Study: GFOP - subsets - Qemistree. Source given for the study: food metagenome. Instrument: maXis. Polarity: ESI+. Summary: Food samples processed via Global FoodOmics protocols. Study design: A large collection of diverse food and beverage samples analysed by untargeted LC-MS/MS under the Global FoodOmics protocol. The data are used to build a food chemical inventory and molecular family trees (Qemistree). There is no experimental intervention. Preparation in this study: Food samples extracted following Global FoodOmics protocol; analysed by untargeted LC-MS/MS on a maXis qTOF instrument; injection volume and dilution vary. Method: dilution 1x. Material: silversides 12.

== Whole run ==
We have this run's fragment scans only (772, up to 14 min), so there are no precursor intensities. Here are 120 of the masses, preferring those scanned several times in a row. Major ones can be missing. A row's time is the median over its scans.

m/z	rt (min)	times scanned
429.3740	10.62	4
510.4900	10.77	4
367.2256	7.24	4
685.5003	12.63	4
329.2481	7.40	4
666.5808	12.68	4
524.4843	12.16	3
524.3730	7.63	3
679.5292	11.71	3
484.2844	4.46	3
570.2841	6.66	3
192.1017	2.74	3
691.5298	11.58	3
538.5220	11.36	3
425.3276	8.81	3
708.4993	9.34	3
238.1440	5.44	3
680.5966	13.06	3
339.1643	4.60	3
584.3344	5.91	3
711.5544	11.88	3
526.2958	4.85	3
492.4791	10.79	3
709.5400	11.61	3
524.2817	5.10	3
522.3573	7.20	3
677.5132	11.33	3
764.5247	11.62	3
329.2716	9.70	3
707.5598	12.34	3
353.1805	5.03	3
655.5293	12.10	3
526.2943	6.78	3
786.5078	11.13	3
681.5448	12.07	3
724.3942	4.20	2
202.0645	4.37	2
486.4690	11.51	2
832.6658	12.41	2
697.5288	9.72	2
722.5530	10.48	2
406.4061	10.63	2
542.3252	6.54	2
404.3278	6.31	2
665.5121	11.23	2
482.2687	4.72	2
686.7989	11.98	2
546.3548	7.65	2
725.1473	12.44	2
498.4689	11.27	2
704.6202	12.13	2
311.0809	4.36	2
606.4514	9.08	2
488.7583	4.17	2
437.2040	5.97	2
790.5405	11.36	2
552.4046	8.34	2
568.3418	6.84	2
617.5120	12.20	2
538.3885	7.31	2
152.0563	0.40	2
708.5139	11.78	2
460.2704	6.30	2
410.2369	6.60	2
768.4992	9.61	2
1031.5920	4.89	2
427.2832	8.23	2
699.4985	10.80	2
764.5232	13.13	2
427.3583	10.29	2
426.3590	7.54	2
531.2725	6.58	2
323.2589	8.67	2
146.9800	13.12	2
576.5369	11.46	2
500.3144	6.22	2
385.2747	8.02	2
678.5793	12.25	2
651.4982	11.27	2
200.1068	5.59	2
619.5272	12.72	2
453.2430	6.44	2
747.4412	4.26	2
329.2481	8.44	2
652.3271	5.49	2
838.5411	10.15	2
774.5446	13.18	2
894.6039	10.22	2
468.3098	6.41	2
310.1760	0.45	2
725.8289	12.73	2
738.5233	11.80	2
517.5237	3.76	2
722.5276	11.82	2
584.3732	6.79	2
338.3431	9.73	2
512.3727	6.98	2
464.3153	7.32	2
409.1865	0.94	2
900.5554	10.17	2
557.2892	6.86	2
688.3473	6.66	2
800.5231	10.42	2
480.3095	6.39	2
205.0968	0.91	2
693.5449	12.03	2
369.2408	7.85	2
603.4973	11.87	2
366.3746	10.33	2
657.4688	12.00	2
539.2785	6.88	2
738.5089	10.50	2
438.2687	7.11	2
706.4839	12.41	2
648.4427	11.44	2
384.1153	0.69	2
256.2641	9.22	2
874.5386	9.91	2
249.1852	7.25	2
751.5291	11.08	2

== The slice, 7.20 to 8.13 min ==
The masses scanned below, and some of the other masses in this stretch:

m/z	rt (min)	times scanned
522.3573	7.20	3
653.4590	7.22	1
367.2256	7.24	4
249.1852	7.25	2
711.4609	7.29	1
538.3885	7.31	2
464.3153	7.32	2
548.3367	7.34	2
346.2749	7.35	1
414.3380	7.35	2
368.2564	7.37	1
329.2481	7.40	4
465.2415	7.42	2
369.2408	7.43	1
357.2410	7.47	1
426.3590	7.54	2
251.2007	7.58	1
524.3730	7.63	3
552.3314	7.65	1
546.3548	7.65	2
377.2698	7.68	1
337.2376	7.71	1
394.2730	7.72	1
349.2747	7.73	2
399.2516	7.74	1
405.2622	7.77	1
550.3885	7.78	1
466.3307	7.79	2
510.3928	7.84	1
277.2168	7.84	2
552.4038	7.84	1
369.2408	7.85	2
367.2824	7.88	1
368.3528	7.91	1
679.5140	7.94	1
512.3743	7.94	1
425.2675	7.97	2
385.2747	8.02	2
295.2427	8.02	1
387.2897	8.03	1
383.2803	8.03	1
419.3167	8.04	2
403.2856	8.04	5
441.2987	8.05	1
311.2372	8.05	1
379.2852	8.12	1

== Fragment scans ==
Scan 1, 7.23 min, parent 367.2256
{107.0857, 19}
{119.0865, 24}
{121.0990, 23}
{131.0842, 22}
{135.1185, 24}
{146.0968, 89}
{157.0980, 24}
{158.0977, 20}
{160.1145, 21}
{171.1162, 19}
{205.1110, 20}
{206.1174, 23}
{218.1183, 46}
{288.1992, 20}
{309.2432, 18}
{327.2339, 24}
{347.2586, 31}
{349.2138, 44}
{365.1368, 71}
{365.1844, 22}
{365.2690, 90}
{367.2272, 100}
Precursor loses H2O to 349.2138. Low-mass fragments fit 171.1162 C13H15+, 146.0968 C10H12N+, 119.0865 C9H11+, 107.0857 C8H11+.

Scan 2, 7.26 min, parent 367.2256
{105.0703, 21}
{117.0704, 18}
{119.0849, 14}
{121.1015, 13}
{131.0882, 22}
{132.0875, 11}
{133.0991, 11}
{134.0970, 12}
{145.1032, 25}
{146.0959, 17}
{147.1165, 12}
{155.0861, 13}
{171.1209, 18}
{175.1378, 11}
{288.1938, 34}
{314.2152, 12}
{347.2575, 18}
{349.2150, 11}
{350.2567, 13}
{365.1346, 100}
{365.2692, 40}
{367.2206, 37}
Ion formula probably C22H32NaO3+. A better scan would help confirm this. Much of the strong signal is not assigned to this ion.

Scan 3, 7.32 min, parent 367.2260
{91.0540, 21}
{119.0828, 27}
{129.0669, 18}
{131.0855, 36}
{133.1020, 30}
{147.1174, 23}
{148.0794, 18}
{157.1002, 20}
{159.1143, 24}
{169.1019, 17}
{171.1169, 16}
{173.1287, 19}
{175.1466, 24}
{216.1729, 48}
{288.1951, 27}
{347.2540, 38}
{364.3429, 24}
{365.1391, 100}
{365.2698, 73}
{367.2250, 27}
Ion C22H32NaO3+, likely [M+Na]+ of C22H32O3; structure open. A better scan would help confirm this.
Peaks:
  91.0540 C7H7+
  131.0855 C10H11+
  133.1020 C10H13+
  147.1174 C11H15+
  157.1002 C12H13+
  169.1019 C13H13+ (loss of C9H19NaO3)
  171.1169 C13H15+ (loss of C9H17NaO3)
  367.2250 C22H32NaO3+ (precursor)

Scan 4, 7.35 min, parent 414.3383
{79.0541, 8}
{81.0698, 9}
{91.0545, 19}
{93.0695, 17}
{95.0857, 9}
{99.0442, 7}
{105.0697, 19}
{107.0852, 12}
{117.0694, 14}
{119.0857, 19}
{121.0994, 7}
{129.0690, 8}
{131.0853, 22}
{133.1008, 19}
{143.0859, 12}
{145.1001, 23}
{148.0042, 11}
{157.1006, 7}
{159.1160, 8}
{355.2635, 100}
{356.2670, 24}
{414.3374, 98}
Probably FA 22:6 ester of choline, C27H44NO2, as [M]+.
Peaks:
  79.0541 C6H7+
  81.0698 C6H9+
  91.0545 C7H7+
  93.0695 C7H9+
  95.0857 C7H11+
  99.0442 C5H7O2+
  105.0697 C8H9+
  107.0852 C8H11+
  117.0694 C9H9+
  119.0857 C9H11+
  129.0690 C10H9+
  131.0853 C10H11+
  133.1008 C10H13+
  143.0859 C11H11+
  145.1001 C11H13+
  157.1006 C12H13+
  159.1160 C12H15+
  355.2635 C24H35O2+ (loss of C3H9N)
  414.3374 C27H44NO2+ (precursor)

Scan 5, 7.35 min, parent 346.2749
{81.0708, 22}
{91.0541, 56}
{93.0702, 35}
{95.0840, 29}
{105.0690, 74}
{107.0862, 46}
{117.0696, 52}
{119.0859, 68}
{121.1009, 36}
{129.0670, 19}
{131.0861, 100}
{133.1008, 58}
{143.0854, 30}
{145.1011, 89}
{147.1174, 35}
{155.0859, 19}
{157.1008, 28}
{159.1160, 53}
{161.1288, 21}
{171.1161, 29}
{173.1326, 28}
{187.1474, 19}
A weak lead: NAE 20:5, C22H35NO2, [M+H]+.
Peaks:
  81.0708 C6H9+
  91.0541 C7H7+
  93.0702 C7H9+
  105.0690 C8H9+
  107.0862 C8H11+
  117.0696 C9H9+
  119.0859 C9H11+
  121.1009 C9H13+
  131.0861 C10H11+
  133.1008 C10H13+
  143.0854 C11H11+
  145.1011 C11H13+
  147.1174 C11H15+ (loss of C11H21NO2)
  155.0859 C12H11+
  157.1008 C12H13+ (loss of C10H23NO2)
  159.1160 C12H15+ (loss of C10H21NO2)
  171.1161 C13H15+ (loss of C9H21NO2)
  173.1326 C13H17+ (loss of C9H19NO2)
  187.1474 C14H19+ (loss of C8H17NO2)

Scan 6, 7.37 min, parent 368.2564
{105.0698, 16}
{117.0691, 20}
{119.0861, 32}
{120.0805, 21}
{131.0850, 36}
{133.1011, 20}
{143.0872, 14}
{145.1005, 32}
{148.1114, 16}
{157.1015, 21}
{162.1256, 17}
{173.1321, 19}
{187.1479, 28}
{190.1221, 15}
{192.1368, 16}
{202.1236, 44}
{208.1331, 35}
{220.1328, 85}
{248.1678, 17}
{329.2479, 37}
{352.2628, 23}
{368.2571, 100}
Appears at about the same time as scan 5, and together they fit one molecule, C22H35NO2, as [M+H]+ there and [M+Na]+ here. Without that clue: Low-mass fragments fit 173.1321 C13H17+, 157.1015 C12H13+, 148.1114 C10H14N+, 145.1005 C11H13+, 133.1011 C10H13+, 131.0850 C10H11+, 120.0805 C8H10N+, 119.0861 C9H11+, 117.0691 C9H9+, 105.0698 C8H9+.

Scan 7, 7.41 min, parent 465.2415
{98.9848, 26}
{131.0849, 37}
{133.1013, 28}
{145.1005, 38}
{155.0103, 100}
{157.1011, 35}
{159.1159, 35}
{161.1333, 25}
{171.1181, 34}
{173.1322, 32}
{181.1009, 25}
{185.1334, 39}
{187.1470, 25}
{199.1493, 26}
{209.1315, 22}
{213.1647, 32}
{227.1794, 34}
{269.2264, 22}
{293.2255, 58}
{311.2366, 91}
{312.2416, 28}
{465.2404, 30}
Low-mass fragments fit 173.1322 C13H17+, 161.1333 C12H17+, 157.1011 C12H13+, 145.1005 C11H13+, 133.1013 C10H13+, 131.0849 C10H11+.

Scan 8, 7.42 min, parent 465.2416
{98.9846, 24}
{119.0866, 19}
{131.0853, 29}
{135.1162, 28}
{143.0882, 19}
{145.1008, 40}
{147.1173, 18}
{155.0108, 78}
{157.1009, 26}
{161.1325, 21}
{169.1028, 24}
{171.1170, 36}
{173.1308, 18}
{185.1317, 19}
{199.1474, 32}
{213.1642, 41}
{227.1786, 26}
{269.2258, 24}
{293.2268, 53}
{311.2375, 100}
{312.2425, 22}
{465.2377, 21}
Low-mass fragments fit 171.1170 C13H15+, 161.1325 C12H17+, 157.1009 C12H13+, 147.1173 C11H15+, 145.1008 C11H13+, 135.1162 C10H15+, 131.0853 C10H11+.

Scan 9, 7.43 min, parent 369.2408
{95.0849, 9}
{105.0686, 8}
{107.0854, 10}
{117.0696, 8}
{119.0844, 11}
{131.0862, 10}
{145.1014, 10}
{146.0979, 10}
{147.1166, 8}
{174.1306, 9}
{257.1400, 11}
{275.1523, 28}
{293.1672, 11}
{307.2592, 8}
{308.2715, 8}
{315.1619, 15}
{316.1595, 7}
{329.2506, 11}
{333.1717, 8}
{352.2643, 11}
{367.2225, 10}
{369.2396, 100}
Low-mass fragments fit 147.1166 C11H15+, 145.1014 C11H13+, 131.0862 C10H11+, 117.0696 C9H9+, 107.0854 C8H11+, 95.0849 C7H11+.

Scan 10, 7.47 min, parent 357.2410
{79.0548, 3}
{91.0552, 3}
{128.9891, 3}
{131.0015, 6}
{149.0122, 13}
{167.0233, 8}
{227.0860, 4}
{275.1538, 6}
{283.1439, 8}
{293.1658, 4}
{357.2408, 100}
Low-mass fragments fit 91.0552 C7H7+, 79.0548 C6H7+.

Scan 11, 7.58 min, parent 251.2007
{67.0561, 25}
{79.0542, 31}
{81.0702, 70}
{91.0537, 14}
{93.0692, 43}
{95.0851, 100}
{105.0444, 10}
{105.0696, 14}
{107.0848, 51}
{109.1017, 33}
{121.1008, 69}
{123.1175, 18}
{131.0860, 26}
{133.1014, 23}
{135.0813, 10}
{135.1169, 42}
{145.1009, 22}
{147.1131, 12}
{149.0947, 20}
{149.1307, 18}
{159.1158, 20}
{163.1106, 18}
The ion is C16H27O2+.
Peaks:
  79.0542 C6H7+ (loss of C10H20O2)
  81.0702 C6H9+ (loss of C10H18O2)
  91.0537 C7H7+ (loss of C9H20O2)
  93.0692 C7H9+ (loss of C9H18O2)
  95.0851 C7H11+ (loss of C9H16O2)
  105.0696 C8H9+ (loss of C8H18O2)
  107.0848 C8H11+ (loss of C8H16O2)
  109.1017 C8H13+ (loss of C8H14O2)
  121.1008 C9H13+ (loss of C7H14O2)
  123.1175 C9H15+ (loss of C7H12O2)
  131.0860 C10H11+
  133.1014 C10H13+ (loss of C6H14O2)
  135.0813 C9H11O+ (loss of C7H16O)
  135.1169 C10H15+ (loss of C6H12O2)
  163.1106 C11H15O+ (loss of C5H12O)

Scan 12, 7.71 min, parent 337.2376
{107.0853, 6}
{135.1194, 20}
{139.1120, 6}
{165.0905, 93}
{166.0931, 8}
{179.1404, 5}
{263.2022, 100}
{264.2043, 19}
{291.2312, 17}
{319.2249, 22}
Ion formula probably C20H33O4+. This ion alone may not settle the call.

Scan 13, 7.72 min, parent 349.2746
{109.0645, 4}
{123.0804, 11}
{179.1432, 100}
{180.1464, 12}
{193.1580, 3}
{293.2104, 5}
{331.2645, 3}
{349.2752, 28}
The ion is C22H37O3+.
Peaks:
  109.0645 C7H9O+
  123.0804 C8H11O+
  179.1432 C12H19O+ (loss of C10H18O2)
  293.2104 C18H29O3+ (loss of C4H8)
  349.2752 C22H37O3+ (precursor)

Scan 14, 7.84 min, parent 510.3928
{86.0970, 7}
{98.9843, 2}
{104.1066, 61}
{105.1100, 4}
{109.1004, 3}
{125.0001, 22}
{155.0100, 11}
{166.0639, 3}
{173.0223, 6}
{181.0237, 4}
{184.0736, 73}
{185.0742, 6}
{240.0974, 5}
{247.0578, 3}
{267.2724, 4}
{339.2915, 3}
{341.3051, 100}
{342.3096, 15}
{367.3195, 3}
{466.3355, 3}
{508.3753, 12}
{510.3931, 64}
Ion C26H57NO6P+, likely [M+H]+ of C26H56NO6P; structure open. Class: Glycerophospholipids.
Peaks:
  86.0970 C5H12N+
  104.1066 C5H14NO+
  125.0001 C2H6O4P+
  155.0100 C3H8O5P+
  184.0736 C5H15NO4P+
  341.3051 C21H41O3+
  510.3931 C26H57NO6P+ (precursor)

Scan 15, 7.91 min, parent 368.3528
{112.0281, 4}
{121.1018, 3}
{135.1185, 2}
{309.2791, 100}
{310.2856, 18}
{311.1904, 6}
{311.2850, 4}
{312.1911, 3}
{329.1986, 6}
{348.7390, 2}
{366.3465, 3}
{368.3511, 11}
Ion C23H46NO2+, likely [M]+ of C23H46NO2; structure open.
Peaks:
  309.2791 C20H37O2+ (loss of C3H9N)

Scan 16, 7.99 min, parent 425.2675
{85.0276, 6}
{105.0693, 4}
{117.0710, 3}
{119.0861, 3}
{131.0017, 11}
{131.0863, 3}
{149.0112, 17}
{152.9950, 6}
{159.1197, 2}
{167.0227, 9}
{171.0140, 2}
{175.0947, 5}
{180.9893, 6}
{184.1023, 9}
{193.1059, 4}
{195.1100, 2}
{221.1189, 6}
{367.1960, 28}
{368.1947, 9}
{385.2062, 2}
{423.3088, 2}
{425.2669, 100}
The ion is C25H38NaO4+. This ion alone may not settle the call.

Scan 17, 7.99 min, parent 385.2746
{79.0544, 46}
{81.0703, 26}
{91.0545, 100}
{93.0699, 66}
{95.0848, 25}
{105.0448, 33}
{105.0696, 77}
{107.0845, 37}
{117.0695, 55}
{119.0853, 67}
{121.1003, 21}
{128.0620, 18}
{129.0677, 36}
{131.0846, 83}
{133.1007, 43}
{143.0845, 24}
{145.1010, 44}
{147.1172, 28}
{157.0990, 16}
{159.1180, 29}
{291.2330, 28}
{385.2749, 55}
The ion is C25H37O3+.
Peaks:
  79.0544 C6H7+
  81.0703 C6H9+
  91.0545 C7H7+
  93.0699 C7H9+
  95.0848 C7H11+
  105.0696 C8H9+
  107.0845 C8H11+
  117.0695 C9H9+
  119.0853 C9H11+
  121.1003 C9H13+
  128.0620 C10H8+•
  131.0846 C10H11+
  133.1007 C10H13+
  143.0845 C11H11+
  145.1010 C11H13+
  147.1172 C11H15+
  291.2330 C19H31O2+ (loss of C6H6O)
  385.2749 C25H37O3+ (precursor)

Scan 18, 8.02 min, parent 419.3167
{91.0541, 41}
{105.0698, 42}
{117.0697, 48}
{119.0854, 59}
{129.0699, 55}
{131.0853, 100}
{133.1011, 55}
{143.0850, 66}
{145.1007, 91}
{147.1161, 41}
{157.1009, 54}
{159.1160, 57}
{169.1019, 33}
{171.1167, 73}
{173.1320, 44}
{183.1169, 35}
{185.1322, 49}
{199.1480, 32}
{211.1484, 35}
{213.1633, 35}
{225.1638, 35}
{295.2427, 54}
[M+H]+ of C26H42O4; a weak lead is CCC=CCC=CCC=CCC=CCC=CCC=CCC(COCC(O)CO)OC or something close to it. Class: Glycerolipids.
Peaks:
  91.0541 C7H7+
  105.0698 C8H9+
  117.0697 C9H9+
  119.0854 C9H11+
  129.0699 C10H9+
  131.0853 C10H11+
  133.1011 C10H13+
  143.0850 C11H11+
  145.1007 C11H13+
  147.1161 C11H15+
  157.1009 C12H13+
  159.1160 C12H15+
  169.1019 C13H13+
  171.1167 C13H15+
  173.1320 C13H17+
  183.1169 C14H15+
  185.1322 C14H17+
  199.1480 C15H19+
  211.1484 C16H19+
  213.1633 C16H21+
  225.1638 C17H21+

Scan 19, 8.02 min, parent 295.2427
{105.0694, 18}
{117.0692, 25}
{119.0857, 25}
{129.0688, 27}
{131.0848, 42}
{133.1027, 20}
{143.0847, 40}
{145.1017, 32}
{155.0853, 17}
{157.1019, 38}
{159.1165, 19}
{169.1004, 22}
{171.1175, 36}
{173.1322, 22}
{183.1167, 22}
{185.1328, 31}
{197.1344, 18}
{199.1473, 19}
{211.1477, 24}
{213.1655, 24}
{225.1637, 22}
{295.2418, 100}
Ion formula probably C22H31+.
Peaks:
  105.0694 C8H9+ (loss of C14H22)
  117.0692 C9H9+ (loss of C13H22)
  119.0857 C9H11+ (loss of C13H20)
  129.0688 C10H9+ (loss of C12H22)
  131.0848 C10H11+ (loss of C12H20)
  143.0847 C11H11+ (loss of C11H20)
  145.1017 C11H13+ (loss of C11H18)
  155.0853 C12H11+ (loss of C10H20)
  157.1019 C12H13+ (loss of C10H18)
  159.1165 C12H15+ (loss of C10H16)
  169.1004 C13H13+ (loss of C9H18)
  171.1175 C13H15+ (loss of C9H16)
  173.1322 C13H17+ (loss of C9H14)
  183.1167 C14H15+ (loss of C8H16)
  185.1328 C14H17+ (loss of C8H14)
  199.1473 C15H19+ (loss of C7H12)
  211.1477 C16H19+ (loss of C6H12)
  225.1637 C17H21+ (loss of C5H10)
  295.2418 C22H31+ (precursor)

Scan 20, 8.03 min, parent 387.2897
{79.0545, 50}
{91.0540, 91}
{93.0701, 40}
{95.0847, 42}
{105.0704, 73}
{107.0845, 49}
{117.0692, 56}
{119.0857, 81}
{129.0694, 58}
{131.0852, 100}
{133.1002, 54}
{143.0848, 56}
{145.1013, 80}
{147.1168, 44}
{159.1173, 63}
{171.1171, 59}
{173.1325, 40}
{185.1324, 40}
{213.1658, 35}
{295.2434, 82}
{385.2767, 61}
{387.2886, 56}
A weak lead: MG 22:5, C25H40O4, [M+H-H2O]+.
Peaks:
  79.0545 C6H7+
  91.0540 C7H7+
  93.0701 C7H9+
  95.0847 C7H11+
  105.0704 C8H9+
  107.0845 C8H11+
  117.0692 C9H9+
  119.0857 C9H11+
  129.0694 C10H9+
  131.0852 C10H11+
  133.1002 C10H13+
  143.0848 C11H11+
  145.1013 C11H13+
  147.1168 C11H15+
  159.1173 C12H15+
  171.1171 C13H15+
  173.1325 C13H17+
  185.1324 C14H17+
  295.2434 C22H31+ (loss of C3H8O3)
  387.2886 C25H39O3+ (precursor)

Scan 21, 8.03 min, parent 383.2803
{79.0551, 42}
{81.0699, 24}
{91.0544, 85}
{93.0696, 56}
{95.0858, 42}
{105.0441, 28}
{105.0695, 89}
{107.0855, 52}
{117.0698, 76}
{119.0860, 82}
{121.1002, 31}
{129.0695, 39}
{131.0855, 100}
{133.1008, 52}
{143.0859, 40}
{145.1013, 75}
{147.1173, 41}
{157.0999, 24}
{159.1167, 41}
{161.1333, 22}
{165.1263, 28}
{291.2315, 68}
Ion C22H39O5+, likely [M+H]+ of C22H38O5; structure open.
Ranked candidates for C22H38O5 [M+H]+:
  CCCCCC(O)C=CC1C(O)CC(O)C1CC=CCCCCOC(C)=O (0.06)
  CCOC1CC(O)C(CC=CCCCC(=O)O)C1C=CCCCCCCO (0.05)
  17(R)-17-F2t-dihomo-IsoP, CCCCCC(O)C=CC1C(O)CC(O)C1CC=CCCCCCC(=O)O (0.04)
  7(RS)-7-F2t-dihomo-IsoP (LMFA03110363), CCCCCC=CCC1C(O)CC(O)C1C=CC(O)CCCCCC(=O)O (0.04)
  misoprostol, CCCCC(C)(O)CC=CC1C(O)CC(=O)C1CCCCCCC(=O)OC (0.04)
  not listed (0.77)
Peaks:
  79.0551 C6H7+
  81.0699 C6H9+
  91.0544 C7H7+
  93.0696 C7H9+
  95.0858 C7H11+
  105.0695 C8H9+
  107.0855 C8H11+
  117.0698 C9H9+
  119.0860 C9H11+
  121.1002 C9H13+
  129.0695 C10H9+
  131.0855 C10H11+
  133.1008 C10H13+
  143.0859 C11H11+
  145.1013 C11H13+
  147.1173 C11H15+
  157.0999 C12H13+
  159.1167 C12H15+
  161.1333 C12H17+
  165.1263 C11H17O+
  291.2315 C19H31O2+ (loss of C3H8O3)

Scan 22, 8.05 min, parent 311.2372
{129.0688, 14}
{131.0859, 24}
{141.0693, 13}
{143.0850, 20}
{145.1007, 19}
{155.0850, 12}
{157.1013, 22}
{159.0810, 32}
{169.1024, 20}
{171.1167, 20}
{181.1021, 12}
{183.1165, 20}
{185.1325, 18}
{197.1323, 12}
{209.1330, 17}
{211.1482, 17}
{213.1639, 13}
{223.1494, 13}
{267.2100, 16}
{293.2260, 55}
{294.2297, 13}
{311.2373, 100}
Ion formula probably C22H31O+.
Peaks:
  129.0688 C10H9+ (loss of C12H22O)
  131.0859 C10H11+ (loss of C12H20O)
  141.0693 C11H9+ (loss of C11H22O)
  143.0850 C11H11+ (loss of C11H20O)
  145.1007 C11H13+ (loss of C11H18O)
  155.0850 C12H11+ (loss of C10H20O)
  157.1013 C12H13+ (loss of C10H18O)
  159.0810 C11H11O+ (loss of C11H20)
  171.1167 C13H15+ (loss of C9H16O)
  181.1021 C14H13+ (loss of C8H18O)
  183.1165 C14H15+ (loss of C8H16O)
  185.1325 C14H17+ (loss of C8H14O)
  197.1323 C15H17+ (loss of C7H14O)
  209.1330 C16H17+ (loss of C6H14O)
  211.1482 C16H19+ (loss of C6H12O)
  213.1639 C16H21+ (loss of C6H10O)
  223.1494 C17H19+ (loss of C5H12O)
  267.2100 C20H27+ (loss of C2H4O)
  293.2260 C22H29+ (loss of H2O)
  311.2373 C22H31O+ (precursor)

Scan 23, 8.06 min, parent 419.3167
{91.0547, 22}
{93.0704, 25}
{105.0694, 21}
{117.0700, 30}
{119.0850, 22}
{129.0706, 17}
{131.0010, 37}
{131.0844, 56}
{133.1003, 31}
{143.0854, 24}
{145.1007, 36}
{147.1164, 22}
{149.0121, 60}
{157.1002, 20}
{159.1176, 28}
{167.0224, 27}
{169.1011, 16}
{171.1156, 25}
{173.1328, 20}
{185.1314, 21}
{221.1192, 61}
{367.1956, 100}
Ion C26H43O4+, likely [M+H]+ of C26H42O4; structure open.
Peaks:
  91.0547 C7H7+
  93.0704 C7H9+
  105.0694 C8H9+
  117.0700 C9H9+
  119.0850 C9H11+
  129.0706 C10H9+
  131.0844 C10H11+
  133.1003 C10H13+
  143.0854 C11H11+
  145.1007 C11H13+
  147.1164 C11H15+
  157.1002 C12H13+
  159.1176 C12H15+
  169.1011 C13H13+
  171.1156 C13H15+
  173.1328 C13H17+
  185.1314 C14H17+

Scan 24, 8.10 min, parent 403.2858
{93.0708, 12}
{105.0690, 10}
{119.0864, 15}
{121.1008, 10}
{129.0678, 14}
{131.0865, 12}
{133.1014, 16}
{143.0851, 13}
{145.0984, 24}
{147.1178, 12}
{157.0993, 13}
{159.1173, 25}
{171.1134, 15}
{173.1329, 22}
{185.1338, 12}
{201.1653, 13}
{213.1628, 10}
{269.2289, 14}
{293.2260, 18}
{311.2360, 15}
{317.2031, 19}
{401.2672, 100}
Ion formula probably C25H39O4+.

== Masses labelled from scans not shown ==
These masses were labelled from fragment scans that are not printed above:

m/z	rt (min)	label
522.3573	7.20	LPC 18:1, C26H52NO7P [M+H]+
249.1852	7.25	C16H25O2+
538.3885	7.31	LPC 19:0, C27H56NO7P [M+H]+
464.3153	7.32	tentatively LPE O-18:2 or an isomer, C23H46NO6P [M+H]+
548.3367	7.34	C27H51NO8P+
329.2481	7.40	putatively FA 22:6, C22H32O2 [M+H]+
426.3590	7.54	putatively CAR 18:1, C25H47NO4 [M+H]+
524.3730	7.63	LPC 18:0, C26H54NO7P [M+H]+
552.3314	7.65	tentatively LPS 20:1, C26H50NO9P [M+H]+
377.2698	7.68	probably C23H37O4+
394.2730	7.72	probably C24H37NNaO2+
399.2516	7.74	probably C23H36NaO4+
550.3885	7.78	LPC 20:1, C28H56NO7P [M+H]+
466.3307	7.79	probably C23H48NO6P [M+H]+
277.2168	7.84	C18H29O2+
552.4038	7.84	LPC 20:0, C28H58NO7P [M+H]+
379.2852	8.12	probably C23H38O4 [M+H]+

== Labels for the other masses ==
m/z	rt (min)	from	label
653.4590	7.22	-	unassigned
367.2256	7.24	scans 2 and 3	probably C22H32O3 [M+Na]+
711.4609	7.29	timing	probably [2M+Na]+ of the molecule that gives 367.2256 (C22H32O3)
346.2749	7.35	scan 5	tentatively NAE 20:5, C22H35NO2 [M+H]+
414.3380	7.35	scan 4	likely FA 22:6 ester of choline, C27H44NO2 [M]+
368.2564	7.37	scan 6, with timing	probably [M+Na]+ of the molecule that gives 346.2749 (tentatively NAE 20:5)
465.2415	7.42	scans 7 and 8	unassigned
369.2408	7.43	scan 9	unassigned
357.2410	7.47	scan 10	unassigned
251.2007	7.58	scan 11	C16H27O2+
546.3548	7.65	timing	probably [M+Na]+ of the molecule that gives 524.3730 (LPC 18:0)
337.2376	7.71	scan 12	tentatively C20H33O4+
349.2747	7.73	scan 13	C22H37O3+
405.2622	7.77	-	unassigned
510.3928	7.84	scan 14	probably C26H56NO6P [M+H]+
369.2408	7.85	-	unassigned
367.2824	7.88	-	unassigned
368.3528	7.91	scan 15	probably C23H46NO2 [M]+
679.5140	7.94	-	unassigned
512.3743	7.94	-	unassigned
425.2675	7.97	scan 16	probably C25H38NaO4+
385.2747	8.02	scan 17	C25H37O3+
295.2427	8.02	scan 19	tentatively C22H31+
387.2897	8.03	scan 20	tentatively MG 22:5, C25H40O4 [M+H-H2O]+
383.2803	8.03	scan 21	probably C22H38O5 [M+H]+
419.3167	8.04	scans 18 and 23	tentatively CCC=CCC=CCC=CCC=CCC=CCC=CCC(COCC(O)CO)OC or an isomer, C26H42O4 [M+H]+
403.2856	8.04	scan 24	tentatively C25H39O4+
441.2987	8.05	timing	probably [M+Na]+ of the molecule that gives 419.3167 (tentatively CCC=CCC=CCC=CCC=CCC=CCC=CCC(COCC(O)CO)OC or an isomer)
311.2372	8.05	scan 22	tentatively C22H31O+

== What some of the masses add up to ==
- At 7.24 min, 2 masses probably come from one molecule, C22H32O3: 367.2256 [M+Na]+ and 711.4609 [2M+Na]+.
- At 7.35 min, 2 masses probably come from one molecule, tentatively NAE 20:5 (C22H35NO2): 346.2749 [M+H]+ and 368.2564 [M+Na]+.
- At 7.63 min, 2 masses probably come from one molecule, LPC 18:0 (C26H54NO7P): 524.3730 [M+H]+ and 546.3548 [M+Na]+.
- At 8.04 min, 2 masses probably come from one molecule, tentatively CCC=CCC=CCC=CCC=CCC=CCC=CCC(COCC(O)CO)OC or an isomer (C26H42O4): 419.3167 [M+H]+ and 441.2987 [M+Na]+.